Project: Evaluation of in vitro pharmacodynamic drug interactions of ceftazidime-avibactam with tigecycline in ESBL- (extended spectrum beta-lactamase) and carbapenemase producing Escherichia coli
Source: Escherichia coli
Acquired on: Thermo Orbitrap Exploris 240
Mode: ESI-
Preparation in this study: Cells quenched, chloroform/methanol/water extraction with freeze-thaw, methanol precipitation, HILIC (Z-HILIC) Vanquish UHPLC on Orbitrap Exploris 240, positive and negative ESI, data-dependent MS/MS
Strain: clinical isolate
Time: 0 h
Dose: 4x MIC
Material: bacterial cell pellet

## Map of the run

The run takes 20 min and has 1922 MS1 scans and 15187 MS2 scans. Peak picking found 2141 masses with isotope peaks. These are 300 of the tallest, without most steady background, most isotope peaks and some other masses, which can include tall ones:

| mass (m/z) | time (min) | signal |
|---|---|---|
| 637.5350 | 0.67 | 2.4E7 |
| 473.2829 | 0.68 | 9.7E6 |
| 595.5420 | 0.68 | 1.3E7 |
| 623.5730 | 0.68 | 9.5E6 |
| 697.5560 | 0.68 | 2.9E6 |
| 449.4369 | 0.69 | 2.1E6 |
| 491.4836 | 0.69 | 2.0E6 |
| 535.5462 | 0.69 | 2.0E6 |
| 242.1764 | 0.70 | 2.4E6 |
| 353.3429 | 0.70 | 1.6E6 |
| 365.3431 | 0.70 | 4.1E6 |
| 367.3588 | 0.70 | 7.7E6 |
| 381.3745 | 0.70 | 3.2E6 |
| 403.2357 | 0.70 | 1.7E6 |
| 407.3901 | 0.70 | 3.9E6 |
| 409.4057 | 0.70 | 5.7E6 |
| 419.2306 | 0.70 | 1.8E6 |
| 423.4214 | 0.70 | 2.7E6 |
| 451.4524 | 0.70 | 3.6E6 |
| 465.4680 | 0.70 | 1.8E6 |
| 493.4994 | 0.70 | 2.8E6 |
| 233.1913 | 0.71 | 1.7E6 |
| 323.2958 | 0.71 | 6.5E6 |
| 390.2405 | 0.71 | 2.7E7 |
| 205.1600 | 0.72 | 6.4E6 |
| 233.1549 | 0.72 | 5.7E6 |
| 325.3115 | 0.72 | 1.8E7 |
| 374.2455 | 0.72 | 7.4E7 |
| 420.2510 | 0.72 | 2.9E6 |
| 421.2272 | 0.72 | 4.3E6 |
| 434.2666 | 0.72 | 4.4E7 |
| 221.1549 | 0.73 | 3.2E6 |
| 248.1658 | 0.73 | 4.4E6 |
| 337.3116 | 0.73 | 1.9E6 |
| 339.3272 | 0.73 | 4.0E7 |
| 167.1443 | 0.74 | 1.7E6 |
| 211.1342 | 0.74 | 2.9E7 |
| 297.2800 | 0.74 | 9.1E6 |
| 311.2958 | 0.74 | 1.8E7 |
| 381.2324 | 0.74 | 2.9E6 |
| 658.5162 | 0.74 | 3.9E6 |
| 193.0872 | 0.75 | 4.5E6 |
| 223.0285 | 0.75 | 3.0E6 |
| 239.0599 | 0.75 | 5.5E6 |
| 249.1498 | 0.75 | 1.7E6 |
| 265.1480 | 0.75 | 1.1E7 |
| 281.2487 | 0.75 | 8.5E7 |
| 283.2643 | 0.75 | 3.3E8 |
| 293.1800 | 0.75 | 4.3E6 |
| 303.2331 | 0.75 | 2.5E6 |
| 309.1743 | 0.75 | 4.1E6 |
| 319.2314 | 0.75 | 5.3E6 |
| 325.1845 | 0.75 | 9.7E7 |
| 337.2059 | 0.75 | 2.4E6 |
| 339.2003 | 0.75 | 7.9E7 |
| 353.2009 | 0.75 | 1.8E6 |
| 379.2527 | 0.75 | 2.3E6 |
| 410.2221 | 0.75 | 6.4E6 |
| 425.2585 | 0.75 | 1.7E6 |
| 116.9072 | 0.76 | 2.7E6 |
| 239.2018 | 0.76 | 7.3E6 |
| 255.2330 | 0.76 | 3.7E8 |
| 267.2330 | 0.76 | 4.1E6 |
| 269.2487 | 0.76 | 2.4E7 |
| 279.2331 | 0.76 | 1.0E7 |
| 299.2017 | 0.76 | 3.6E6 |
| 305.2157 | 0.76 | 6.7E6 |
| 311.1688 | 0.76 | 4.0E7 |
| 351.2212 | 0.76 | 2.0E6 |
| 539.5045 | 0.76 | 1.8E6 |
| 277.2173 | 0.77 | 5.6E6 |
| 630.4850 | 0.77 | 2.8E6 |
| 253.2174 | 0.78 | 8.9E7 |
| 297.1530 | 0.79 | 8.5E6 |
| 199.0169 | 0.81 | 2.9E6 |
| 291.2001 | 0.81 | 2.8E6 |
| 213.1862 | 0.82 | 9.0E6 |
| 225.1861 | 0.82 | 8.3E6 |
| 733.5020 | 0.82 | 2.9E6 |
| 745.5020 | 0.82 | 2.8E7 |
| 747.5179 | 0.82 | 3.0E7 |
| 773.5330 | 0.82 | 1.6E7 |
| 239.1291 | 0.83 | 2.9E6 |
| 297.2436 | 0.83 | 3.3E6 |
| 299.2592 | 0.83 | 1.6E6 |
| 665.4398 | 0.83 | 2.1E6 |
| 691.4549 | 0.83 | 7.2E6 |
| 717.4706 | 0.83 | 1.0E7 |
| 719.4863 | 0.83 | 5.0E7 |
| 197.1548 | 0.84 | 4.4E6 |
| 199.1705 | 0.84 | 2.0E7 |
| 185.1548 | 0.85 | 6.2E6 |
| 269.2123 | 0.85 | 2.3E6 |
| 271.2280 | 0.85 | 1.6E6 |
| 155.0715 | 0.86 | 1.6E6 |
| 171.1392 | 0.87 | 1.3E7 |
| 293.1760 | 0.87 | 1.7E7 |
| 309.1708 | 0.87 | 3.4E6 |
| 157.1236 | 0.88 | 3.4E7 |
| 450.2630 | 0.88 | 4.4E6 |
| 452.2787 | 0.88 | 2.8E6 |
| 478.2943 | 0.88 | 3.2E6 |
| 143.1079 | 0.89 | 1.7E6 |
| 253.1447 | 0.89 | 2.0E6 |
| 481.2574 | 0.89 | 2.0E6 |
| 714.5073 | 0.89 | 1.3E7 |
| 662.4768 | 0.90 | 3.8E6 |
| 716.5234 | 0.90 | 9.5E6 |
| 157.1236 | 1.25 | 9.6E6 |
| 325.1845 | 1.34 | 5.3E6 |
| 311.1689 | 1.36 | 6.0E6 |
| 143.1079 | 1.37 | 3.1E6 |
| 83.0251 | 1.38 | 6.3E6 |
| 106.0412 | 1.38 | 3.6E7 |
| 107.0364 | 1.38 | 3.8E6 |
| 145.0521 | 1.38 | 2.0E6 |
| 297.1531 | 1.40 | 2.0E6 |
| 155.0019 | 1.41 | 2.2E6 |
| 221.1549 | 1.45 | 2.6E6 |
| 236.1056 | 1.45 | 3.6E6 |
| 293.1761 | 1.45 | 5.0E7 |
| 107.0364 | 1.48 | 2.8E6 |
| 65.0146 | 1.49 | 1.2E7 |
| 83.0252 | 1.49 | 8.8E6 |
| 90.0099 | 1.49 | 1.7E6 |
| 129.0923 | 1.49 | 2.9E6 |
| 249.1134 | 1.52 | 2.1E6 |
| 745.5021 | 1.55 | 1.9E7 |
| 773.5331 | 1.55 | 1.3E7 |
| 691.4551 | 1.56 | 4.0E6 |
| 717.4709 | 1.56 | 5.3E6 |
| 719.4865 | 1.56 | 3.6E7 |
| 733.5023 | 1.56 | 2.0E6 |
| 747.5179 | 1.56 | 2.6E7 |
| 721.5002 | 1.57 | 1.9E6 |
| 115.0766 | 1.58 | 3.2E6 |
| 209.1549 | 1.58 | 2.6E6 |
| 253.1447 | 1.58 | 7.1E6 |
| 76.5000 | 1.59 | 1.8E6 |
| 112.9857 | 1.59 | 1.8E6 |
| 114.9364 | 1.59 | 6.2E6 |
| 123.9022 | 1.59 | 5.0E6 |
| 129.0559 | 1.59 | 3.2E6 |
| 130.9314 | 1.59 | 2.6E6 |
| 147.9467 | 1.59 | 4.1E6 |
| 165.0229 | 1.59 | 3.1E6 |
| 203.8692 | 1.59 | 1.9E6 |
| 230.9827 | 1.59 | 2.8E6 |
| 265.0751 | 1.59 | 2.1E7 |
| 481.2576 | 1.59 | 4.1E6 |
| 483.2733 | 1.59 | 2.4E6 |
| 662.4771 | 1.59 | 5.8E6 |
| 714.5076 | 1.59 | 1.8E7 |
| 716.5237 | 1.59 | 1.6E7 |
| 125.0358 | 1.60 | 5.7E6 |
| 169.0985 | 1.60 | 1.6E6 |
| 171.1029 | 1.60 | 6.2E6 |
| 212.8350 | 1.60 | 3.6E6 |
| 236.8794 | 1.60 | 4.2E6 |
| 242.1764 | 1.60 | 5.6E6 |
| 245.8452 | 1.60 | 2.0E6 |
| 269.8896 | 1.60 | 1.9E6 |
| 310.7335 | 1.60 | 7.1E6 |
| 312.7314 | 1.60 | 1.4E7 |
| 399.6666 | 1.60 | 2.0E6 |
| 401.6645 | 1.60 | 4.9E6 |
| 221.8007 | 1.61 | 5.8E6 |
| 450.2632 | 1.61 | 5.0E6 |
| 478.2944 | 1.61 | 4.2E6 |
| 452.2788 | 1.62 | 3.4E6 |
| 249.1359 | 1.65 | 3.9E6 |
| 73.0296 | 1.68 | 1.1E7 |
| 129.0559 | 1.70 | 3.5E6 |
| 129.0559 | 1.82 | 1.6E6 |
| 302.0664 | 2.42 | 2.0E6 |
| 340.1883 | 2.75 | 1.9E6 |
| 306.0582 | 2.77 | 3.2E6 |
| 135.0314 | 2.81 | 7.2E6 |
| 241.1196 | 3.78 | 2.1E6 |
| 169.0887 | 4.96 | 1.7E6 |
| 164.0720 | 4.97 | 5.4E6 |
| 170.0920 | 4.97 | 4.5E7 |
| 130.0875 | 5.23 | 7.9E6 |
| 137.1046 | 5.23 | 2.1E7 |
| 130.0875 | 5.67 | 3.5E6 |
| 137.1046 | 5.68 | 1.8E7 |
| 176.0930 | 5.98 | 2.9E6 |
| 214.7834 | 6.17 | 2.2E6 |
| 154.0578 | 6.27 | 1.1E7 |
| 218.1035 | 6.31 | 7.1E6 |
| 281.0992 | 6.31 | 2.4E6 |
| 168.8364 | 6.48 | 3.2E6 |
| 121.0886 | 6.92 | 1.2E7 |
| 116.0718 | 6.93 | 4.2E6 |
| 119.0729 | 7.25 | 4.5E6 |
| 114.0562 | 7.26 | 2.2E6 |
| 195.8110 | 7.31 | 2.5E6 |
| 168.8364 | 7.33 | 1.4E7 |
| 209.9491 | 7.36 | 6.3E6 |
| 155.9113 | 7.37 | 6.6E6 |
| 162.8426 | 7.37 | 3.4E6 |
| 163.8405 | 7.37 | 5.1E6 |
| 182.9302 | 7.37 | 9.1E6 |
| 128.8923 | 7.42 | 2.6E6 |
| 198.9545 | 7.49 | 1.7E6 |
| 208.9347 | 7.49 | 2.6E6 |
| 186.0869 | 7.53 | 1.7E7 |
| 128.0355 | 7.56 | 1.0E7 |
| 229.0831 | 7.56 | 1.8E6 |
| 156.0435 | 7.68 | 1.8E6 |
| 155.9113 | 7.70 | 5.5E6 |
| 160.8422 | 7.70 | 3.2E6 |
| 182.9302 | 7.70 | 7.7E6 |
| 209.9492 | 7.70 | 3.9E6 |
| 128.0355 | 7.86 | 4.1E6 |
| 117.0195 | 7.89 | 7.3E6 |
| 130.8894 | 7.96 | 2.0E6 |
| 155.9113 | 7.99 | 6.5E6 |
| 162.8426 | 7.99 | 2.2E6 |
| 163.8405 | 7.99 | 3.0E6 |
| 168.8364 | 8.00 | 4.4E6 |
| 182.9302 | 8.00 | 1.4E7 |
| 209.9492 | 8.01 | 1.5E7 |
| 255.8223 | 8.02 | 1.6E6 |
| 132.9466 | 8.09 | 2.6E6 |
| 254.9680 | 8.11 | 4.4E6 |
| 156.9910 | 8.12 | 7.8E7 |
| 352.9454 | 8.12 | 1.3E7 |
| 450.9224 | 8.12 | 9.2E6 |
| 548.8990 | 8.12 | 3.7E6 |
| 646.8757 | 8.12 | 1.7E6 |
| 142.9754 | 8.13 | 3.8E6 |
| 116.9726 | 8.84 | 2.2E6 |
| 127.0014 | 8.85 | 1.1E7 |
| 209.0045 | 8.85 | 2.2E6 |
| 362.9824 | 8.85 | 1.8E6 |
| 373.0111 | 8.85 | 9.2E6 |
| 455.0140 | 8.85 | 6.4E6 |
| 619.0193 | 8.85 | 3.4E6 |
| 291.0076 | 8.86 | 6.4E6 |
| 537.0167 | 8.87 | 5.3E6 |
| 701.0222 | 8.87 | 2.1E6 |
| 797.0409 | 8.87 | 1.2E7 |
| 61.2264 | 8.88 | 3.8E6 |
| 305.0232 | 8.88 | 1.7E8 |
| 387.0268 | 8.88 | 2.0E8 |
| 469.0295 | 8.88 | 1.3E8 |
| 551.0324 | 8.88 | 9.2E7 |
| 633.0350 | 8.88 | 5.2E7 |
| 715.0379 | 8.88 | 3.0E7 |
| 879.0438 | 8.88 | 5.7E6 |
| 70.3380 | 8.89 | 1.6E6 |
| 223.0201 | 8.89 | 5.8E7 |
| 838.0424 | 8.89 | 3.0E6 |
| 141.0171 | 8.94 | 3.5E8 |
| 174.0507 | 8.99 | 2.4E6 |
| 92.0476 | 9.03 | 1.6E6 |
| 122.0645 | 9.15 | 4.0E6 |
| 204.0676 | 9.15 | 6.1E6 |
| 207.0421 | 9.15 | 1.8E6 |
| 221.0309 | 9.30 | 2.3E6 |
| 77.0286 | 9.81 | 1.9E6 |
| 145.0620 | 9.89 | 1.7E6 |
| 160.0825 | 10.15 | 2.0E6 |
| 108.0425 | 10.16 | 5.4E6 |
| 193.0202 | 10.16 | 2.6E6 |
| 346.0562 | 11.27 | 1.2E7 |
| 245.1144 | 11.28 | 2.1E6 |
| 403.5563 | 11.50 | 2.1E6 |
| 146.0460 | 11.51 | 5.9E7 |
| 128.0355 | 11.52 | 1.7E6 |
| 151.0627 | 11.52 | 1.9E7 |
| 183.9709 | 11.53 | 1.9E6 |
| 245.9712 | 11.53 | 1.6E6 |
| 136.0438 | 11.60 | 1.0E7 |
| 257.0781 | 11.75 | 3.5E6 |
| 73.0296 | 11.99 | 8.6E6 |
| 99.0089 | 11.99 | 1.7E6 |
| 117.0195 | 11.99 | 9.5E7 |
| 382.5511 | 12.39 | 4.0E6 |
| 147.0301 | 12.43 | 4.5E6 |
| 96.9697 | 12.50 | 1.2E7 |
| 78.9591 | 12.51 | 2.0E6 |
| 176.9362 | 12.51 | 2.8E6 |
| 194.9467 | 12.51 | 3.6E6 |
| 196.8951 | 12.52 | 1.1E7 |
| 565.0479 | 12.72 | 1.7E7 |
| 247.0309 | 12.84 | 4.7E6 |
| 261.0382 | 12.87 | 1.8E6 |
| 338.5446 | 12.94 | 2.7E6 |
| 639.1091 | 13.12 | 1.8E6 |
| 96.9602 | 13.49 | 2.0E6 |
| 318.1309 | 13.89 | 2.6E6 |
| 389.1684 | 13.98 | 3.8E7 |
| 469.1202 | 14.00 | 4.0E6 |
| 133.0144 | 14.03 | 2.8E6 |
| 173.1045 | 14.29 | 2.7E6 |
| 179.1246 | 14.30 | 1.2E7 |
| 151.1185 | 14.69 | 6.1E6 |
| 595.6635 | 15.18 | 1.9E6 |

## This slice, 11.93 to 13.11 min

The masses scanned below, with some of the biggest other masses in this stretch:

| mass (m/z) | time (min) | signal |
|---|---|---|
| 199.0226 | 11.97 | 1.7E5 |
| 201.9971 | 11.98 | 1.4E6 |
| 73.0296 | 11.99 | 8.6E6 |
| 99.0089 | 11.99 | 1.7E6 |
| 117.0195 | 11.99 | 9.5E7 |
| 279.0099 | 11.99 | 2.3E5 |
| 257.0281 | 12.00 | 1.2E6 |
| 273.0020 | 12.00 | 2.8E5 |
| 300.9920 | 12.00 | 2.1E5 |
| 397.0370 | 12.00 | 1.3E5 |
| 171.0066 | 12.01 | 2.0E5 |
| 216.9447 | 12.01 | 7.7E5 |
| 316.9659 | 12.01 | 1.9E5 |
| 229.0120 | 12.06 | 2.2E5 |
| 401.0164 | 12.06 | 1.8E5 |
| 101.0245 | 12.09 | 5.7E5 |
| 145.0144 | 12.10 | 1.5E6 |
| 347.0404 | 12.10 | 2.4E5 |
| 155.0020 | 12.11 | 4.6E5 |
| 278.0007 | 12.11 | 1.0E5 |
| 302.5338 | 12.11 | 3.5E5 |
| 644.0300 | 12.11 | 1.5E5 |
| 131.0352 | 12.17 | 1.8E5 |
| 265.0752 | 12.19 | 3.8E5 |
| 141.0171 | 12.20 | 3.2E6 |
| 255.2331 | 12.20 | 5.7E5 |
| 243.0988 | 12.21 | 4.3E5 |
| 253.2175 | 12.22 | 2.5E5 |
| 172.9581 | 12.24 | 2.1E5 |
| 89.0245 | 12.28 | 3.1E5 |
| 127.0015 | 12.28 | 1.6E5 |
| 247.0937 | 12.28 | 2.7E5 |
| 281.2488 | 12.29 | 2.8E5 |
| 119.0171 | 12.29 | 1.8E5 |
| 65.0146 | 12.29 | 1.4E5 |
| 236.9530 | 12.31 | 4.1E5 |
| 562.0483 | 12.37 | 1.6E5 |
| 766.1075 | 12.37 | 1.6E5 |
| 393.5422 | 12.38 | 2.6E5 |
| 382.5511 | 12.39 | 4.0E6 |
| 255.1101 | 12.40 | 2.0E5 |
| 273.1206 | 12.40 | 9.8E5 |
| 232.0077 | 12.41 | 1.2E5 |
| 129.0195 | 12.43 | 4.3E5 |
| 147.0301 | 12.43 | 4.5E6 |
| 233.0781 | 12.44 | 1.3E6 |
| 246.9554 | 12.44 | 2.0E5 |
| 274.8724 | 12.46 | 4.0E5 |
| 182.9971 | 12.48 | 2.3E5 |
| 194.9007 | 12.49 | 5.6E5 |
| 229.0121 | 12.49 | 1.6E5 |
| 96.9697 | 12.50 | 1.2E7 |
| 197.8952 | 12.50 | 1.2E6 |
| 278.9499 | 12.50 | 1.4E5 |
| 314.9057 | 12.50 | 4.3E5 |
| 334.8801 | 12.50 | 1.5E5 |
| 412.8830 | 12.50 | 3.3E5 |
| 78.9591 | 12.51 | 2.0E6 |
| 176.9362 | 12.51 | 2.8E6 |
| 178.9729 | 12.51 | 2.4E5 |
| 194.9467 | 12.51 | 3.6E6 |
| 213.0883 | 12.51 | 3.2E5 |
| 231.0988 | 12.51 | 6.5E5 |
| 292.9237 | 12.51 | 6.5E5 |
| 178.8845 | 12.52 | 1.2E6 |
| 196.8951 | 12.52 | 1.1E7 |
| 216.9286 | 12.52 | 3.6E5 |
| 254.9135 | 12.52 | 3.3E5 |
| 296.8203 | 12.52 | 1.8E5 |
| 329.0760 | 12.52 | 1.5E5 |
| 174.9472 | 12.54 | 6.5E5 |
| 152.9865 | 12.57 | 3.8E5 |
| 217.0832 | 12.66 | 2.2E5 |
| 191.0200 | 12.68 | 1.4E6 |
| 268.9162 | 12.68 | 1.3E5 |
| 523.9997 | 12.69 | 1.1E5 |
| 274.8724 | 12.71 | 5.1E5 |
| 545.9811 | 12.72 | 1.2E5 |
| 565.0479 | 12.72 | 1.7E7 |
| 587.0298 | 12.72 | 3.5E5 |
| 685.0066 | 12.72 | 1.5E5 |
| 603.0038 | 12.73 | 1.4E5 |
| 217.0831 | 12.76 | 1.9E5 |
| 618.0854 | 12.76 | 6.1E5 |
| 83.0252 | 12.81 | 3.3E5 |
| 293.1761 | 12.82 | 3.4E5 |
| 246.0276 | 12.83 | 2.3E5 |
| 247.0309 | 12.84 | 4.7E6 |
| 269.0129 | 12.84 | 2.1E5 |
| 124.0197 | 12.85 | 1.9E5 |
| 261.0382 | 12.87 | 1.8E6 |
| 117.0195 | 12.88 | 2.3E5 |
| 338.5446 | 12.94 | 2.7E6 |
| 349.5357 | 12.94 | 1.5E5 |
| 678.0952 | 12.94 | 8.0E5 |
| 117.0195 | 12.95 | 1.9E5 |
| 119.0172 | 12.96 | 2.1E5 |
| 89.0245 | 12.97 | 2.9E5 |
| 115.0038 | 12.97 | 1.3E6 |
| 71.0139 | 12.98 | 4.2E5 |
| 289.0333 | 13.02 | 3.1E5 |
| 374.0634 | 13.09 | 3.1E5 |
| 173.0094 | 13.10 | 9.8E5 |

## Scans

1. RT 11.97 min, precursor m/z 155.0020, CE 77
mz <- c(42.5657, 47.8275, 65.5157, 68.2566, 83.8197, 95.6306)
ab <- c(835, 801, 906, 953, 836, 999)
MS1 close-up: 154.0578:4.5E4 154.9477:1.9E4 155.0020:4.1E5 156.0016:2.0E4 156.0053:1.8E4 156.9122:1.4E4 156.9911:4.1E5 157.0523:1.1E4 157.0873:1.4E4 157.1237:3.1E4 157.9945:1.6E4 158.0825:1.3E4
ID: Tentative composition C3H7O5S-. This scan alone may not settle the call. Much of the strong signal is not assigned to this ion.

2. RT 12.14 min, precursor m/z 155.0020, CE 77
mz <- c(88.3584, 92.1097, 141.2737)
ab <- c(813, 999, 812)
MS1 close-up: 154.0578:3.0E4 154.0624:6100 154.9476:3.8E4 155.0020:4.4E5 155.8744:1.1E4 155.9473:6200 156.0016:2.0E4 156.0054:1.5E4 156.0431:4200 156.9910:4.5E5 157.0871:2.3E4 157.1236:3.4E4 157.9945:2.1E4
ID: Tentative composition C3H7O5S-. This scan alone may not settle the call.

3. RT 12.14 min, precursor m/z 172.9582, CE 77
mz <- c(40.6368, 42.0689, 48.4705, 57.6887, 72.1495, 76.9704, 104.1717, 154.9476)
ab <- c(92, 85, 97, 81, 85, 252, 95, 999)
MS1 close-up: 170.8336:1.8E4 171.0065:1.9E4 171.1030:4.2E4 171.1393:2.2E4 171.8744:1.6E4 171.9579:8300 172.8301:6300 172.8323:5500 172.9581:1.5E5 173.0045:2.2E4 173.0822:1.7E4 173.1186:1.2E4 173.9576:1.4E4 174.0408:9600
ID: Tentative composition C2H5O5S2-. This scan alone may not settle the call. Estimated probability 0.87.
Assigned peaks:
76.9704: CHO2S-
154.9476: C2H3O4S2-

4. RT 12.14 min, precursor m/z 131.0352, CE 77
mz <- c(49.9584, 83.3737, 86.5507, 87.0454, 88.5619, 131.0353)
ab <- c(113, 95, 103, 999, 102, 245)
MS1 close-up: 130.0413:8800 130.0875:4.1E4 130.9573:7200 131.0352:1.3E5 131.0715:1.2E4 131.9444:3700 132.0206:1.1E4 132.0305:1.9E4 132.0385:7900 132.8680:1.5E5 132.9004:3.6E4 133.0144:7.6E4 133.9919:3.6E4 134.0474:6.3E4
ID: Ion formula C5H7O4-; adduct and structure open. This scan alone may not settle the call. Estimated probability 0.98.
Assigned peaks:
87.0454: C4H7O2-
131.0353: C5H7O4- (precursor)

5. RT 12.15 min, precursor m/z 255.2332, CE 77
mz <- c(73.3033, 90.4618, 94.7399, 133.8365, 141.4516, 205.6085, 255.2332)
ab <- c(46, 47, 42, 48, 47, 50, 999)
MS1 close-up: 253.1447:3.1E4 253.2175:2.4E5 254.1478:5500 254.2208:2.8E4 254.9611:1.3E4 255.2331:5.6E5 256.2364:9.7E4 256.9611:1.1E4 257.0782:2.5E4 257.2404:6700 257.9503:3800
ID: Ion formula C16H31O2-; adduct and structure open. This scan alone may not settle the call.

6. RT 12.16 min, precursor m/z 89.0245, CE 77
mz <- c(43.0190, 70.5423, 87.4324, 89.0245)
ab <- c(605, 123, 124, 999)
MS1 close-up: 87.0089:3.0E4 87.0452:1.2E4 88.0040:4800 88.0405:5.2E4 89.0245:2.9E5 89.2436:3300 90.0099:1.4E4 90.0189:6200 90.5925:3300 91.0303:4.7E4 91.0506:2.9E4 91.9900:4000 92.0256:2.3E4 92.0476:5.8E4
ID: Ion formula C3H5O3-; adduct and structure open. This scan alone may not settle the call. Estimated probability 0.98.
Assigned peaks:
43.0190: C2H3O-
89.0245: C3H5O3- (precursor)

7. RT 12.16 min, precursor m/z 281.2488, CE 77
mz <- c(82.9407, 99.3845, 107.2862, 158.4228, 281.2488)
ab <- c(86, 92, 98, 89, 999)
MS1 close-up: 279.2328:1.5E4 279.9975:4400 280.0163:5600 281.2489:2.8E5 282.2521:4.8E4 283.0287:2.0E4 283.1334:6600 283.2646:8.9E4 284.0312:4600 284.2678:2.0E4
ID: Ion formula C18H33O2-; adduct and structure open. This scan alone may not settle the call.

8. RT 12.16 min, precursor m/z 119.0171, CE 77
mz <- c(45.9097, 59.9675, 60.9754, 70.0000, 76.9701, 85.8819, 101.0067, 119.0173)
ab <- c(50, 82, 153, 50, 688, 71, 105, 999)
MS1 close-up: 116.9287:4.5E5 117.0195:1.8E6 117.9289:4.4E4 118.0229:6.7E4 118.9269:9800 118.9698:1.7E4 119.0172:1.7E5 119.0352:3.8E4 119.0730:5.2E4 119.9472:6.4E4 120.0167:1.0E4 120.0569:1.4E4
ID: Tentative composition C4H7O2S-. Estimated probability 0.51.
Assigned peaks:
60.9754: CHOS-
76.9701: CHO2S-
101.0067: C4H5OS-
119.0173: C4H7O2S- (precursor)

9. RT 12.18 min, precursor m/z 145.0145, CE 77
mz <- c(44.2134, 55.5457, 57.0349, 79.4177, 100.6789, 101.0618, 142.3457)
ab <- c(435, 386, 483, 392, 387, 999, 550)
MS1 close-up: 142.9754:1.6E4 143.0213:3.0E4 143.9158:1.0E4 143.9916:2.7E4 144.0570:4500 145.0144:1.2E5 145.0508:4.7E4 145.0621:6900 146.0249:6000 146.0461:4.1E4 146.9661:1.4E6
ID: Ion formula C5H5O5-; adduct and structure open. This scan alone may not settle the call. Much of the strong signal is not assigned to this ion.

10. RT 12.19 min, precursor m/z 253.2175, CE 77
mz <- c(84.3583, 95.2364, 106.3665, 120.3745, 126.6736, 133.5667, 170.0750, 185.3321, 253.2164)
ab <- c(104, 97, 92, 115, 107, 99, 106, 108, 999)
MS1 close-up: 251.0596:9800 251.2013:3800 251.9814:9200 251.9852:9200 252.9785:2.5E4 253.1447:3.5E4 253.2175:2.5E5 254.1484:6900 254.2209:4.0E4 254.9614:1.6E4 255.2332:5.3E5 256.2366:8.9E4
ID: Ion formula C16H29O2-; adduct and structure open. This scan alone may not settle the call.

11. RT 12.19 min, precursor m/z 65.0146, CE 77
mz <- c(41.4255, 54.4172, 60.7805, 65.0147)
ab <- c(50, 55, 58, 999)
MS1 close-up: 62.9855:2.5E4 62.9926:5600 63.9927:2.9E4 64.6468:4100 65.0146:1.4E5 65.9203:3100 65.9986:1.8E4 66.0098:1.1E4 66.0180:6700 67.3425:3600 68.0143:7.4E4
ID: Ion formula C3HN2-; adduct and structure open. This scan alone may not settle the call.

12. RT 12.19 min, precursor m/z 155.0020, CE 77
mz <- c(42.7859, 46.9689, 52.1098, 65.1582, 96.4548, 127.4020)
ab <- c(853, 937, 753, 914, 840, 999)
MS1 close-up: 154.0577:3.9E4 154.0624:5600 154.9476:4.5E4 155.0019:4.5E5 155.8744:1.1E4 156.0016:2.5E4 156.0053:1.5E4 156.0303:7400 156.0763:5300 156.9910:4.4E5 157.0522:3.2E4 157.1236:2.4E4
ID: Tentative composition C3H7O5S-. This scan alone may not settle the call. Much of the strong signal is not assigned to this ion.

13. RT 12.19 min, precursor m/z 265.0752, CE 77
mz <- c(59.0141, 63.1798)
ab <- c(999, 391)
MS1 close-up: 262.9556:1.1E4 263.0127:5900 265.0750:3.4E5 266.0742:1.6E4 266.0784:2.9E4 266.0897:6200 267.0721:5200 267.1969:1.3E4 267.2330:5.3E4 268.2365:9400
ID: Tentative composition C10H17O6S-. This scan alone may not settle the call. Estimated probability 0.84.
Assigned peaks:
59.0141: C2H3O2-

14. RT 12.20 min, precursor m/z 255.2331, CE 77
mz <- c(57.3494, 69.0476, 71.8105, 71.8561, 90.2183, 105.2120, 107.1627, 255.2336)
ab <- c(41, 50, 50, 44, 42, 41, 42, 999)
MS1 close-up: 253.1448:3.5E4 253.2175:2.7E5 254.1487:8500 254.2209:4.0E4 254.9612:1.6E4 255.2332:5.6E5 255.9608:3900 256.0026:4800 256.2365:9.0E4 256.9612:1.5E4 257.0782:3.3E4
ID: Ion formula C16H31O2-; adduct and structure open. This scan alone may not settle the call.

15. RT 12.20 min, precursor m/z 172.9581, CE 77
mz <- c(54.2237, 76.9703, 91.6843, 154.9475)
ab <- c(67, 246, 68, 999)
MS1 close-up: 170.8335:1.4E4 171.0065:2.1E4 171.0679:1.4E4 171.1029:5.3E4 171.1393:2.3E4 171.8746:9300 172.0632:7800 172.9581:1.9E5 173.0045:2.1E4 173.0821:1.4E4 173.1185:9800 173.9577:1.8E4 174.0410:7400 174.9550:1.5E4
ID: Tentative composition C2H5O5S2-. This scan alone may not settle the call. Estimated probability 0.87.
Assigned peaks:
76.9703: CHO2S-
154.9475: C2H3O4S2-

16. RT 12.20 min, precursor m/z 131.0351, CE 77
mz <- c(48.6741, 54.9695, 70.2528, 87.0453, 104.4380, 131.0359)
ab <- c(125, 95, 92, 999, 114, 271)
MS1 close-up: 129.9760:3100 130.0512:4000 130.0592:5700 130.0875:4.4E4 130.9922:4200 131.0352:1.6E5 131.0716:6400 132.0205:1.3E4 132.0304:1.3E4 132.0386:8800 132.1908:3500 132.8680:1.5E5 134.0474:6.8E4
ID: Ion formula C5H7O4-; adduct and structure open. This scan alone may not settle the call. Estimated probability 0.98.
Assigned peaks:
87.0453: C4H7O2-
131.0359: C5H7O4- (precursor)

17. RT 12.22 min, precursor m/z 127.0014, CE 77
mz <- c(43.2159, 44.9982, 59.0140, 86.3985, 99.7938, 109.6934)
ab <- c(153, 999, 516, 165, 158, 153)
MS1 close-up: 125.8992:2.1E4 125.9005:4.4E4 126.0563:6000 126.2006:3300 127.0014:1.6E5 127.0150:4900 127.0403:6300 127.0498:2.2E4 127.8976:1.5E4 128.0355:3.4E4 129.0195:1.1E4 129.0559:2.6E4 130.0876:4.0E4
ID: Probably not a sample metabolite as such: salt cluster ion, C3H4O4Na-. Estimated probability 0.97.

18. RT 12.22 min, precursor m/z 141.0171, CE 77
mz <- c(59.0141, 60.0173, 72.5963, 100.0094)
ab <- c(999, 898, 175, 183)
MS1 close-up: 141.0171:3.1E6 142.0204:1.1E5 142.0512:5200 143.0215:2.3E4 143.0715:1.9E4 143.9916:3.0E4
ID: Tentative composition C4H6NaO4-. This ion alone may not settle the call. Much of the strong signal is not assigned to this ion.

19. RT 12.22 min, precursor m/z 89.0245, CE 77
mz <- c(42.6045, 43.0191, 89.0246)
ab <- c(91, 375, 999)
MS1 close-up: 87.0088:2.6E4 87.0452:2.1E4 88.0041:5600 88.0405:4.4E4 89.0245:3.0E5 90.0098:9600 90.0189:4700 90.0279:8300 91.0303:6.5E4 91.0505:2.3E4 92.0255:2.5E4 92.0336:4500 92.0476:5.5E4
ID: Ion formula C3H5O3-; adduct and structure open. This scan alone may not settle the call. Estimated probability 0.98.
Assigned peaks:
43.0191: C2H3O-
89.0246: C3H5O3- (precursor)

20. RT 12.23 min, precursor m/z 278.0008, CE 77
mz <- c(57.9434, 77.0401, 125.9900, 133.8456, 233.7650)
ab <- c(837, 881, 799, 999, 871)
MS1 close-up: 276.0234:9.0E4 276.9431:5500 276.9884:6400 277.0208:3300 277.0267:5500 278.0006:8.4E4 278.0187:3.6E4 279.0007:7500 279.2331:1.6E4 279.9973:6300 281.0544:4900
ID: Likely inorganic or metal-containing ion. Estimated probability 0.65.

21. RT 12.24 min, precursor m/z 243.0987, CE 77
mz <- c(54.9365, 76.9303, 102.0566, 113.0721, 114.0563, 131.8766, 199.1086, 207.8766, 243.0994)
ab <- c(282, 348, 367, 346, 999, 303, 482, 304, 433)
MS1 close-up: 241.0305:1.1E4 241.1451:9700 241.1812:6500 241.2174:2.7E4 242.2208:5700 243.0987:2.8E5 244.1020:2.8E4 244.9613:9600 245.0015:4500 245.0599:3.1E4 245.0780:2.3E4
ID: Ion C10H15N2O5-, likely [M-H]- of C10H16N2O5; structure open. Estimated probability 0.82. Class: Carboxylic acids and derivatives.
Assigned peaks:
102.0566: C4H8NO2-
113.0721: C5H9N2O-
114.0563: C5H8NO2-
199.1086: C9H15N2O3-
243.0994: C10H15N2O5- (precursor)
Candidates for C10H16N2O5 [M-H]-, with the chance of each:
Glu-Pro, NC(CCC(=O)O)C(=O)N1CCCC1C(=O)O, p=0.06
gamma-Glutamylproline, NC(CCC(=O)N1CCCC1C(=O)O)C(=O)O, p=0.04
NCC1CC1C(=O)NC(CCC(=O)O)C(=O)O (in silico), p=0.03
none of these, p=0.87

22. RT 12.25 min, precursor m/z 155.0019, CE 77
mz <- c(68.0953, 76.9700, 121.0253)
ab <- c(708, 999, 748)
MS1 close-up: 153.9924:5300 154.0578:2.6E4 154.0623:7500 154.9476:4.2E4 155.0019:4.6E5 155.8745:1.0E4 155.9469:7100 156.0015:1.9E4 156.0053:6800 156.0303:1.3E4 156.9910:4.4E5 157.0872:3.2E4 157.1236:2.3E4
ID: Tentative composition C3H7O5S-. This scan alone may not settle the call.

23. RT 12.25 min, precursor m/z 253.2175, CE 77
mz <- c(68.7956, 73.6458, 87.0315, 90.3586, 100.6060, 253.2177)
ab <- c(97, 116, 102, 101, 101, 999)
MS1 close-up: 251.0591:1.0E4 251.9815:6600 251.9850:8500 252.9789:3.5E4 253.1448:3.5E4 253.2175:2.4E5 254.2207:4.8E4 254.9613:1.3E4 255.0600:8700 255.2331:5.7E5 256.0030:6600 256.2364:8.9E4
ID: Ion formula C16H29O2-; adduct and structure open. This scan alone may not settle the call.

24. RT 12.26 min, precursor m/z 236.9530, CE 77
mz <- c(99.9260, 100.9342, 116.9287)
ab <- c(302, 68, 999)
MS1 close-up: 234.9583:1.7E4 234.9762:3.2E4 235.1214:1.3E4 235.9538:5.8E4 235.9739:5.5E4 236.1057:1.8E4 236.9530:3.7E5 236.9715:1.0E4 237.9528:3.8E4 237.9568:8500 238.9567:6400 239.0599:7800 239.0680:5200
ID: Likely inorganic or metal-containing ion. This scan alone may not settle the call. Estimated probability 0.78.

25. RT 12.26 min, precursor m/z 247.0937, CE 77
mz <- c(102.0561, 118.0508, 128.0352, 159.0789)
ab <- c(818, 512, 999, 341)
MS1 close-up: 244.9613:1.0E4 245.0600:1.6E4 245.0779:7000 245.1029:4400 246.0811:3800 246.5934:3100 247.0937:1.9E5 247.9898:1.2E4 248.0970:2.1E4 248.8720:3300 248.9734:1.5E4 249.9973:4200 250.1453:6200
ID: Ion formula C9H15N2O6-; adduct and structure open. Estimated probability 1.00.
Assigned peaks:
102.0561: C4H8NO2-
118.0508: C4H8NO3-
128.0352: C5H6NO3-

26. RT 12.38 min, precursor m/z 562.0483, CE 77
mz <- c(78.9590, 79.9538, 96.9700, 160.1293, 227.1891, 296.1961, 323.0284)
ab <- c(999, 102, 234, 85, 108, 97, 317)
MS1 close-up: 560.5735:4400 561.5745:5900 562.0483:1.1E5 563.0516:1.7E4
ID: Ion C15H22N3O16P2-, likely [M-H]- of C15H23N3O16P2; structure open. Estimated probability 0.96.
Assigned peaks:
78.9590: O3P-
96.9700: H2O4P-
323.0284: C9H12N2O9P-
Candidates for C15H23N3O16P2 [M-H]-, with the chance of each:
UDP-4-deoxy-4-formamido-arabinopyranose, O=CNC1COC(OP(=O)(O)OP(=O)(O)OCC2OC(n3ccc(=O)[nH]c3=O)C(O)C2O)C(O)C1O, p=0.14
none of these, p=0.86

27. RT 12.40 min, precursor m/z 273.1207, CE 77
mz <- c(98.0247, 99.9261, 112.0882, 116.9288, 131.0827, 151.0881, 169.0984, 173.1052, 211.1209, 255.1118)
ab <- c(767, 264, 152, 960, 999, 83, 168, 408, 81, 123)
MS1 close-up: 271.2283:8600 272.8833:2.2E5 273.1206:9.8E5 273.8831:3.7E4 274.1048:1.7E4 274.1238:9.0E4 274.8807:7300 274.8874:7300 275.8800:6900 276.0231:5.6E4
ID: Ion C10H17N4O5-, likely [M-H]- of C10H18N4O5; structure open. Estimated probability 0.99. Class: Carboxylic acids and derivatives.
Assigned peaks:
98.0247: C4H4NO2-
112.0882: C5H10N3-
131.0827: C5H11N2O2-
151.0881: C8H11N2O-
169.0984: C8H13N2O2-
173.1052: C6H13N4O2-
211.1209: C9H15N4O2-
Candidates for C10H18N4O5 [M-H]-, with the chance of each:
5-carbamimidamido-2-(3-carboxypropanoylamino)pentanoic acid, NC(N)=NCCCC(NC(=O)CCC(=O)O)C(=O)O, p=0.37
none of these, p=0.63

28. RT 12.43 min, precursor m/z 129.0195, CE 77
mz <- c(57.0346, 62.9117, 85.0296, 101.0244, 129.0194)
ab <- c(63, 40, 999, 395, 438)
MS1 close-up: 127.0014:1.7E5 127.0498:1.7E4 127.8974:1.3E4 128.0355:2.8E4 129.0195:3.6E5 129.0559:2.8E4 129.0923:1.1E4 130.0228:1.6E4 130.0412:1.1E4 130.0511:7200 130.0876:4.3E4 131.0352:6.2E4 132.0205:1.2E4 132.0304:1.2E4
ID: Ion C5H5O4-, likely [M-H]- of C5H6O4; structure open. Estimated probability 0.99.
Assigned peaks:
57.0346: C3H5O-
85.0296: C4H5O2-
101.0244: C4H5O3-
129.0194: C5H5O4- (precursor)
Candidates for C5H6O4 [M-H]-, with the chance of each:
Citraconic acid, CC(=CC(=O)O)C(=O)O, p=0.42
2-methyl-3,4-dioxobutanoic acid, CC(C(=O)O)C(=O)C=O, p=0.07
O=C1CCC(C(=O)O)O1, p=0.04
2,5-dioxopentanoic acid, O=CCCC(=O)C(=O)O, p=0.04
none of these, p=0.43

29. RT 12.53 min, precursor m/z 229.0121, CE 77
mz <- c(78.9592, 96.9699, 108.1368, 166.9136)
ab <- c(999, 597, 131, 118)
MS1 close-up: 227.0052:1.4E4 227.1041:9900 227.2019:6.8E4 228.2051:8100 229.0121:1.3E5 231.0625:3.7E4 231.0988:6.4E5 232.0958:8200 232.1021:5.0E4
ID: Ion C5H10O8P-, likely [M-H]- of C5H11O8P; structure open. Estimated probability 0.99.
Assigned peaks:
78.9592: O3P-
96.9699: H2O4P-
Candidates for C5H11O8P [M-H]-, with the chance of each:
Ribulose 5-phosphate, O=C(CO)C(O)C(O)COP(=O)(O)O, p=0.36
Ribose 5-phosphate, O=P(O)(O)OCC1OC(O)C(O)C1O, p=0.18
Ribose-5-phosphate, O=CC(O)C(O)C(O)COP(=O)(O)O, p=0.10
none of these, p=0.36

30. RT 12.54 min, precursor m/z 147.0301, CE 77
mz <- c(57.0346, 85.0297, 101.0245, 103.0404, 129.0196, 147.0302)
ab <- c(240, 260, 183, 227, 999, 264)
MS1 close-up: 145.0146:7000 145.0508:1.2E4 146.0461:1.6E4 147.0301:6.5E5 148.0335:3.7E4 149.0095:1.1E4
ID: [M-H]-, C5H8O5, O=C(O)CCC(O)C(=O)O, 2-Hydroxyglutaric acid [level 2] Could also be 3-Hydroxyglutaric acid (O=C(O)CC(O)CC(=O)O).
Assigned peaks:
57.0346: C3H5O-
85.0297: C4H5O2-
101.0245: C4H5O3-
103.0404: C4H7O3-
129.0196: C5H5O4-
147.0302: C5H7O5- (precursor)

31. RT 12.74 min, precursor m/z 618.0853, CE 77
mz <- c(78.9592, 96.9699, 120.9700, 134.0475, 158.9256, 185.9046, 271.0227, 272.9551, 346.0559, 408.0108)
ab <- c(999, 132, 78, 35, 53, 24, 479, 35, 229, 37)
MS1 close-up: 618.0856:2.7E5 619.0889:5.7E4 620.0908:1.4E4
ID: Ion formula C17H26N5O16P2-; adduct and structure open. Estimated probability 1.00. Class: Purine nucleotides.
Assigned peaks:
78.9592: O3P-
96.9699: H2O4P-
120.9700: C2H2O4P-
271.0227: C7H12O9P-
346.0559: C10H13N5O7P-

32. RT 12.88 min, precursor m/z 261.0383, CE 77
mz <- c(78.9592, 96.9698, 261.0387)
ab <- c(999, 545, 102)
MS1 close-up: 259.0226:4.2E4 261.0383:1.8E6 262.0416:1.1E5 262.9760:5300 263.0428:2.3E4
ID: Ion C6H14O9P-, likely [M-H]- of C6H15O9P; structure open. Estimated probability 0.95.
Assigned peaks:
78.9592: O3P-
96.9698: H2O4P-
261.0387: C6H14O9P- (precursor)
Candidates for C6H15O9P [M-H]-, with the chance of each:
Sorbitol-6-phosphate, O=P(O)(O)OCC(O)C(O)C(O)C(O)CO, p=0.22
none of these, p=0.78

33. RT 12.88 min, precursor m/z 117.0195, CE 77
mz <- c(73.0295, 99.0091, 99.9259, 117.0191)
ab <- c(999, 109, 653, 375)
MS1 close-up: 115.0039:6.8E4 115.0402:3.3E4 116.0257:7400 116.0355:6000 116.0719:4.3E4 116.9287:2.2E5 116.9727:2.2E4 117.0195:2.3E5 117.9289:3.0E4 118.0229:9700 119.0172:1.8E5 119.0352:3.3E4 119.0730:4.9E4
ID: Ion formula C4H5O4-; adduct and structure open. Estimated probability 1.00.
Assigned peaks:
73.0295: C3H5O2-
99.0091: C4H3O3-
117.0191: C4H5O4- (precursor)

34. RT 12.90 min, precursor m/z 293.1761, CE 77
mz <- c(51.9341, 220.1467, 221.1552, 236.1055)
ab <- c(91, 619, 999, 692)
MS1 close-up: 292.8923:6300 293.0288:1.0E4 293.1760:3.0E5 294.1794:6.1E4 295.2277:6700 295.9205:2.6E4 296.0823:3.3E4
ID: Ion C17H25O4-, likely [M-H]- of C17H26O4; structure open. Estimated probability 0.97.
Assigned peaks:
220.1467: C14H20O2-•
221.1552: C14H21O2-
236.1055: C13H16O4-•
Candidates for C17H26O4 [M-H]-, with the chance of each:
CC(C)(C)C1=CC(O)(CCC(=O)O)C=C(C(C)(C)C)C1=O, p=0.36
CCOC(=O)C1=CC(O)(C(C)(C)C)C(=O)C(C(C)(C)C)=C1, p=0.04
(3,5-ditert-butyl-4-hydroxyphenyl) 3-hydroxypropanoate, CC(C)(C)c1cc(OC(=O)CCO)cc(C(C)(C)C)c1O, p=0.04
none of these, p=0.56

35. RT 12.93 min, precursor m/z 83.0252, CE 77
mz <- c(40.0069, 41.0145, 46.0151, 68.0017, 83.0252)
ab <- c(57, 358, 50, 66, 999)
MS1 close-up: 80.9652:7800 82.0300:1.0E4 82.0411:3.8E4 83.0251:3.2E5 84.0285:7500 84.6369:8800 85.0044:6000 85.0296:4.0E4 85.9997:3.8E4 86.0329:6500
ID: Ion C3H3N2O-, likely [M-H]- of C3H4N2O; structure open. Estimated probability 0.99.
Assigned peaks:
68.0017: C2N2O-•
83.0252: C3H3N2O- (precursor)
Candidates for C3H4N2O [M-H]-, with the chance of each:
N-cyanoacetamide, CC(=O)NC#N, p=0.43
none of these, p=0.57

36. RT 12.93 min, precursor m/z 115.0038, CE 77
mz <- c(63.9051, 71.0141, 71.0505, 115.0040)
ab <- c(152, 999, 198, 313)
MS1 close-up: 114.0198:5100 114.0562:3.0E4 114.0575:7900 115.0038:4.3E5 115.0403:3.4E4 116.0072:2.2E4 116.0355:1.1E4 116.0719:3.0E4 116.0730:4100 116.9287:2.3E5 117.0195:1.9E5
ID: Ion C4H3O4-, likely [M-H]- of C4H4O4; structure open. Estimated probability 0.98.
Assigned peaks:
71.0141: C3H3O2-
115.0040: C4H3O4- (precursor)
Candidates for C4H4O4 [M-H]-, with the chance of each:
Fumaric acid, O=C(O)C=CC(=O)O, p=0.39
2-methyl-3-oxooxirane-2-carboxylic acid, CC1(C(=O)O)OC1=O, p=0.04
3-hydroxy-4-oxobut-2-enoic acid, O=CC(O)=CC(=O)O, p=0.04
none of these, p=0.53

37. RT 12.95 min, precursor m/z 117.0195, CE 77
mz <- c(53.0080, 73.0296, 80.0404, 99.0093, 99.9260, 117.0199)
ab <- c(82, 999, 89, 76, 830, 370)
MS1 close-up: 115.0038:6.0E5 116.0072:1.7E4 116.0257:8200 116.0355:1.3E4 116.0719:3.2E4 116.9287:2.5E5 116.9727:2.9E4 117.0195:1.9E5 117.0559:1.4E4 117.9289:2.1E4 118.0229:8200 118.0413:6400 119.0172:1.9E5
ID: Ion formula C4H5O4-; adduct and structure open. Estimated probability 1.00.
Assigned peaks:
73.0296: C3H5O2-
99.0093: C4H3O3-
117.0199: C4H5O4- (precursor)

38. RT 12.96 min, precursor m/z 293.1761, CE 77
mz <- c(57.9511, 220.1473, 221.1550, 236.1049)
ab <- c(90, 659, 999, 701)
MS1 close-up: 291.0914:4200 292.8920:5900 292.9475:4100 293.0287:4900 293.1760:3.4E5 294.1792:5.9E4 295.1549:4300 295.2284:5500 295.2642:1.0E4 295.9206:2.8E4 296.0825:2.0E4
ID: Ion C17H25O4-, likely [M-H]- of C17H26O4; structure open. Estimated probability 0.97.
Assigned peaks:
220.1473: C14H20O2-•
221.1550: C14H21O2-
236.1049: C13H16O4-•
Candidates for C17H26O4 [M-H]-, with the chance of each:
CC(C)(C)C1=CC(O)(CCC(=O)O)C=C(C(C)(C)C)C1=O, p=0.36
CCOC(=O)C1=CC(O)(C(C)(C)C)C(=O)C(C(C)(C)C)=C1, p=0.04
(3,5-ditert-butyl-4-hydroxyphenyl) 3-hydroxypropanoate, CC(C)(C)c1cc(OC(=O)CCO)cc(C(C)(C)C)c1O, p=0.04
none of these, p=0.56

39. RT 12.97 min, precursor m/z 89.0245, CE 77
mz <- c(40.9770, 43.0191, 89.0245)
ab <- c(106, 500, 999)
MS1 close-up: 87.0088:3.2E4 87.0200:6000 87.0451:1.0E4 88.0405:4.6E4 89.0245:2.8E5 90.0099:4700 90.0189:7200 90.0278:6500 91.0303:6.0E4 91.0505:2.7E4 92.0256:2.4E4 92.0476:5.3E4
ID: Ion formula C3H5O3-; adduct and structure open. Estimated probability 1.00.
Assigned peaks:
43.0191: C2H3O-
89.0245: C3H5O3- (precursor)

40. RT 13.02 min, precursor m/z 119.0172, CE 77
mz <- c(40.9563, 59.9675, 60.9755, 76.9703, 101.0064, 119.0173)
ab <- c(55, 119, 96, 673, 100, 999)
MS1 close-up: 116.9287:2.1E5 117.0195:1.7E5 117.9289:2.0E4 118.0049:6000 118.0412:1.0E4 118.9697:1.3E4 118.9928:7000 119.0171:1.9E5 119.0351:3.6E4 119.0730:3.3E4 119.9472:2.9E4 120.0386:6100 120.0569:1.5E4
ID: Tentative composition C4H7O2S-. Estimated probability 0.51.
Assigned peaks:
60.9755: CHOS-
76.9703: CHO2S-
101.0064: C4H5OS-
119.0173: C4H7O2S- (precursor)

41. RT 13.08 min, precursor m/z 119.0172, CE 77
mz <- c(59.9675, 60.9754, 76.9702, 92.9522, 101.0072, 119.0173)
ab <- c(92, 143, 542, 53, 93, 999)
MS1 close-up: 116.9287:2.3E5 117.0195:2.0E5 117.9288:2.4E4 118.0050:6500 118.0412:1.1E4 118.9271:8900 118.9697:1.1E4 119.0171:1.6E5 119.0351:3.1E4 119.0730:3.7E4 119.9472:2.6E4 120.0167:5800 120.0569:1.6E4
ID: Tentative composition C4H7O2S-. Estimated probability 0.51.
Assigned peaks:
60.9754: CHOS-
76.9702: CHO2S-
101.0072: C4H5OS-
119.0173: C4H7O2S- (precursor)

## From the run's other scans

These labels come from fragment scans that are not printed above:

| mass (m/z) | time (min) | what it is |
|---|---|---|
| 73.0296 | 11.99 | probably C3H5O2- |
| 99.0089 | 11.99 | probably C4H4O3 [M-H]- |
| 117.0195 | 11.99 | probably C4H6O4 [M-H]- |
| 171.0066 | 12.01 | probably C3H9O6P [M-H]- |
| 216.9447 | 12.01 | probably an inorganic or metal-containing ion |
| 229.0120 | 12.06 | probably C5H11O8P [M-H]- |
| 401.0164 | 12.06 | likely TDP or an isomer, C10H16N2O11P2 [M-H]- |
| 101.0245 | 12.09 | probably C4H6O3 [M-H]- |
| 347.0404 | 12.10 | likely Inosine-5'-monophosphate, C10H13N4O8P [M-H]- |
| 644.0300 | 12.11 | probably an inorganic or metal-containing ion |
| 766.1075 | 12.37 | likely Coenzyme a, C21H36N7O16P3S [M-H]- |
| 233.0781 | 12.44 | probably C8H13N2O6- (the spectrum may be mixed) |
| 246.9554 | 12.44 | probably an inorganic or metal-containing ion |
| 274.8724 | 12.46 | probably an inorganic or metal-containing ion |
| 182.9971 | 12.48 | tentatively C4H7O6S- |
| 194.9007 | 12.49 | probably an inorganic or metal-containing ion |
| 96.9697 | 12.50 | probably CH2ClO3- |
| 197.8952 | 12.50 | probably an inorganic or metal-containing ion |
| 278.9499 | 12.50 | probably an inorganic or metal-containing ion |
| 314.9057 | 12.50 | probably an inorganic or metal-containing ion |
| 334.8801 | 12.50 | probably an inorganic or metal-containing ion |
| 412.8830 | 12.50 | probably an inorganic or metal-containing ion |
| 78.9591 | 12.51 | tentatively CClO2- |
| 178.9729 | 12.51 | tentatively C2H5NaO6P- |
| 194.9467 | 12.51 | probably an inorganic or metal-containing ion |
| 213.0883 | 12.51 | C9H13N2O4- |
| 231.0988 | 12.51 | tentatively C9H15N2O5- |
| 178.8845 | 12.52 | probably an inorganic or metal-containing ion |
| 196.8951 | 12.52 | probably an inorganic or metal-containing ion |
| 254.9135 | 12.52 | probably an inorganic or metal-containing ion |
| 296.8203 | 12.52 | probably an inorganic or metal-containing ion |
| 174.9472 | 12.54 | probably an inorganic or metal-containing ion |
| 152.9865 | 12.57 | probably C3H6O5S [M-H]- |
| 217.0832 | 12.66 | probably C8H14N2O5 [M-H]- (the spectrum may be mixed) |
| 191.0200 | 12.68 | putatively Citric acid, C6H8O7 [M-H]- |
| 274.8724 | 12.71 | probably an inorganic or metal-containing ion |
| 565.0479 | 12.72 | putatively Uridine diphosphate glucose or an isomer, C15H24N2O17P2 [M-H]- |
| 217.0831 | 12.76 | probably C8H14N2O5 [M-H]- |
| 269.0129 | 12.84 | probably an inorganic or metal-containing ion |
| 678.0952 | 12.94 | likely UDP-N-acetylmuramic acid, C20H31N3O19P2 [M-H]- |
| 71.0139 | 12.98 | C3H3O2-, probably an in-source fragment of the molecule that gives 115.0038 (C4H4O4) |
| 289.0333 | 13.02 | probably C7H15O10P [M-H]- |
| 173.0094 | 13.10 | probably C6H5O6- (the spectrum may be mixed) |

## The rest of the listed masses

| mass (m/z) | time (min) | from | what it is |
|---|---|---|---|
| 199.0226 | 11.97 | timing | probably [M-H+CH3COONa]- of the molecule that gives 117.0195 (C4H6O4) |
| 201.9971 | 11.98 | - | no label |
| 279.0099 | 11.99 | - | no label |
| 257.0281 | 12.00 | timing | probably [2M+Na-2H]- of the molecule that gives 117.0195 (C4H6O4) |
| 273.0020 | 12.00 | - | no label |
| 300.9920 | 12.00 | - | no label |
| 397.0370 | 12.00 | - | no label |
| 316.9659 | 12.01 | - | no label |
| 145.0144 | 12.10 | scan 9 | probably C5H5O5- (the spectrum may be mixed) |
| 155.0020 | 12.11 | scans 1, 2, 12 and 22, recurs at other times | tentatively C3H7O5S- (the spectrum may be mixed) (perhaps background, or a peak's tail) |
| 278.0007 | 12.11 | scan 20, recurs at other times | probably an inorganic or metal-containing ion (perhaps background, or a peak's tail) |
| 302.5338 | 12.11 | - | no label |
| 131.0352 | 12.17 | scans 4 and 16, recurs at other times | probably C5H7O4- (perhaps background, or a peak's tail) |
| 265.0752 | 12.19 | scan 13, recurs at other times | tentatively C10H17O6S- (perhaps background, or a peak's tail) |
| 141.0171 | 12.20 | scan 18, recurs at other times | tentatively C4H6NaO4- (the spectrum may be mixed) (perhaps background, or a peak's tail) |
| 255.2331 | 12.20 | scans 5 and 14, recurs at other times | probably C16H31O2- (perhaps background, or a peak's tail) |
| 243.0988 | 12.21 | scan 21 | probably C10H16N2O5 [M-H]- |
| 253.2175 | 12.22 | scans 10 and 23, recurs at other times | probably C16H29O2- (perhaps background, or a peak's tail) |
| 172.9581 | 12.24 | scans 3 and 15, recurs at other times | tentatively C2H5O5S2- (perhaps background, or a peak's tail) |
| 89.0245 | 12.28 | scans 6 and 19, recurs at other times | probably C3H5O3- (perhaps background, or a peak's tail) |
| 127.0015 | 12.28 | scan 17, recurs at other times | probably a salt cluster ion (perhaps background, or a peak's tail) |
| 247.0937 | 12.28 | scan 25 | C9H15N2O6- |
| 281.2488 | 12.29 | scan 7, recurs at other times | probably C18H33O2- (perhaps background, or a peak's tail) |
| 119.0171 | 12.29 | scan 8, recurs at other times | tentatively C4H7O2S- (perhaps background, or a peak's tail) |
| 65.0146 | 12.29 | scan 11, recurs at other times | probably C3HN2- (perhaps background, or a peak's tail) |
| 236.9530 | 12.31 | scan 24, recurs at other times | probably an inorganic or metal-containing ion (perhaps background, or a peak's tail) |
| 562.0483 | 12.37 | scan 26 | probably C15H23N3O16P2 [M-H]- |
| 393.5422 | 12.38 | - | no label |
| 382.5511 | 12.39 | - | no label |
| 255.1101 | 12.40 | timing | probably [M-H-H2O]- of the molecule that gives 273.1206 (C10H18N4O5) |
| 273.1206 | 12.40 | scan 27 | probably C10H18N4O5 [M-H]- |
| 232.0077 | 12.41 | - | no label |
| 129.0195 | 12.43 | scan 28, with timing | probably [M-H-H2O]- of the molecule that gives 147.0301 (putatively 2-Hydroxyglutaric acid or an isomer) |
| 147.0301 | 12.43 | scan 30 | putatively 2-Hydroxyglutaric acid or an isomer, C5H8O5 [M-H]- |
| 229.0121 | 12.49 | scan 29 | probably C5H11O8P [M-H]- |
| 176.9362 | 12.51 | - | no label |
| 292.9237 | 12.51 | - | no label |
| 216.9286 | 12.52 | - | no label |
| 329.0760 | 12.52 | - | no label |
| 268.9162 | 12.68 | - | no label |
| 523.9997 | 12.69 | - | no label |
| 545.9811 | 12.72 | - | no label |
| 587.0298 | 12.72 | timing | probably [M+Na-2H]- of the molecule that gives 565.0479 (putatively Uridine diphosphate glucose or an isomer) |
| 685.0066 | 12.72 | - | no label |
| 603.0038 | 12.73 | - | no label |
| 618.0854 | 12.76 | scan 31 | C17H26N5O16P2- |
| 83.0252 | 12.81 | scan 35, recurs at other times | probably C3H4N2O [M-H]- (perhaps background, or a peak's tail) |
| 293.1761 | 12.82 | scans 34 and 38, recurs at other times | probably C17H26O4 [M-H]- (perhaps background, or a peak's tail) |
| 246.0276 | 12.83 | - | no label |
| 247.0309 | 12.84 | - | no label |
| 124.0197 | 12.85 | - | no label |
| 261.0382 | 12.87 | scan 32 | probably C6H15O9P [M-H]- |
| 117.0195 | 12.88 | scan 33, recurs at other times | C4H5O4- (perhaps background, or a peak's tail) |
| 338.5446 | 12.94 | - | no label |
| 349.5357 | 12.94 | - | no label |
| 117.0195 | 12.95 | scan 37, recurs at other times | C4H5O4- (perhaps background, or a peak's tail) |
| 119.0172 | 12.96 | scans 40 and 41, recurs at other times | tentatively C4H7O2S- (perhaps background, or a peak's tail) |
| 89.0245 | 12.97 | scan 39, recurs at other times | C3H5O3- (perhaps background, or a peak's tail) |
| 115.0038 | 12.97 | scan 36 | probably C4H4O4 [M-H]- |
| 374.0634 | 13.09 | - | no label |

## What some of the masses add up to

- At 11.99 min, 3 masses probably come from one molecule, C4H6O4: 117.0195 [M-H]-, 199.0226 [M-H+CH3COONa]- and 257.0281 [2M+Na-2H]-.
- At 12.40 min, 2 masses probably come from one molecule, C10H18N4O5: 273.1206 [M-H]- and 255.1101 [M-H-H2O]-.
- At 12.43 min, 2 masses probably come from one molecule, putatively 2-Hydroxyglutaric acid or an isomer (C5H8O5): 147.0301 [M-H]- and 129.0195 [M-H-H2O]-.
- At 12.72 min, 2 masses probably come from one molecule, putatively Uridine diphosphate glucose or an isomer (C15H24N2O17P2): 565.0479 [M-H]- and 587.0298 [M+Na-2H]-.
- At 12.97 min, 2 masses probably come from one molecule, C4H4O4: 115.0038 [M-H]- and 71.0139 fragment.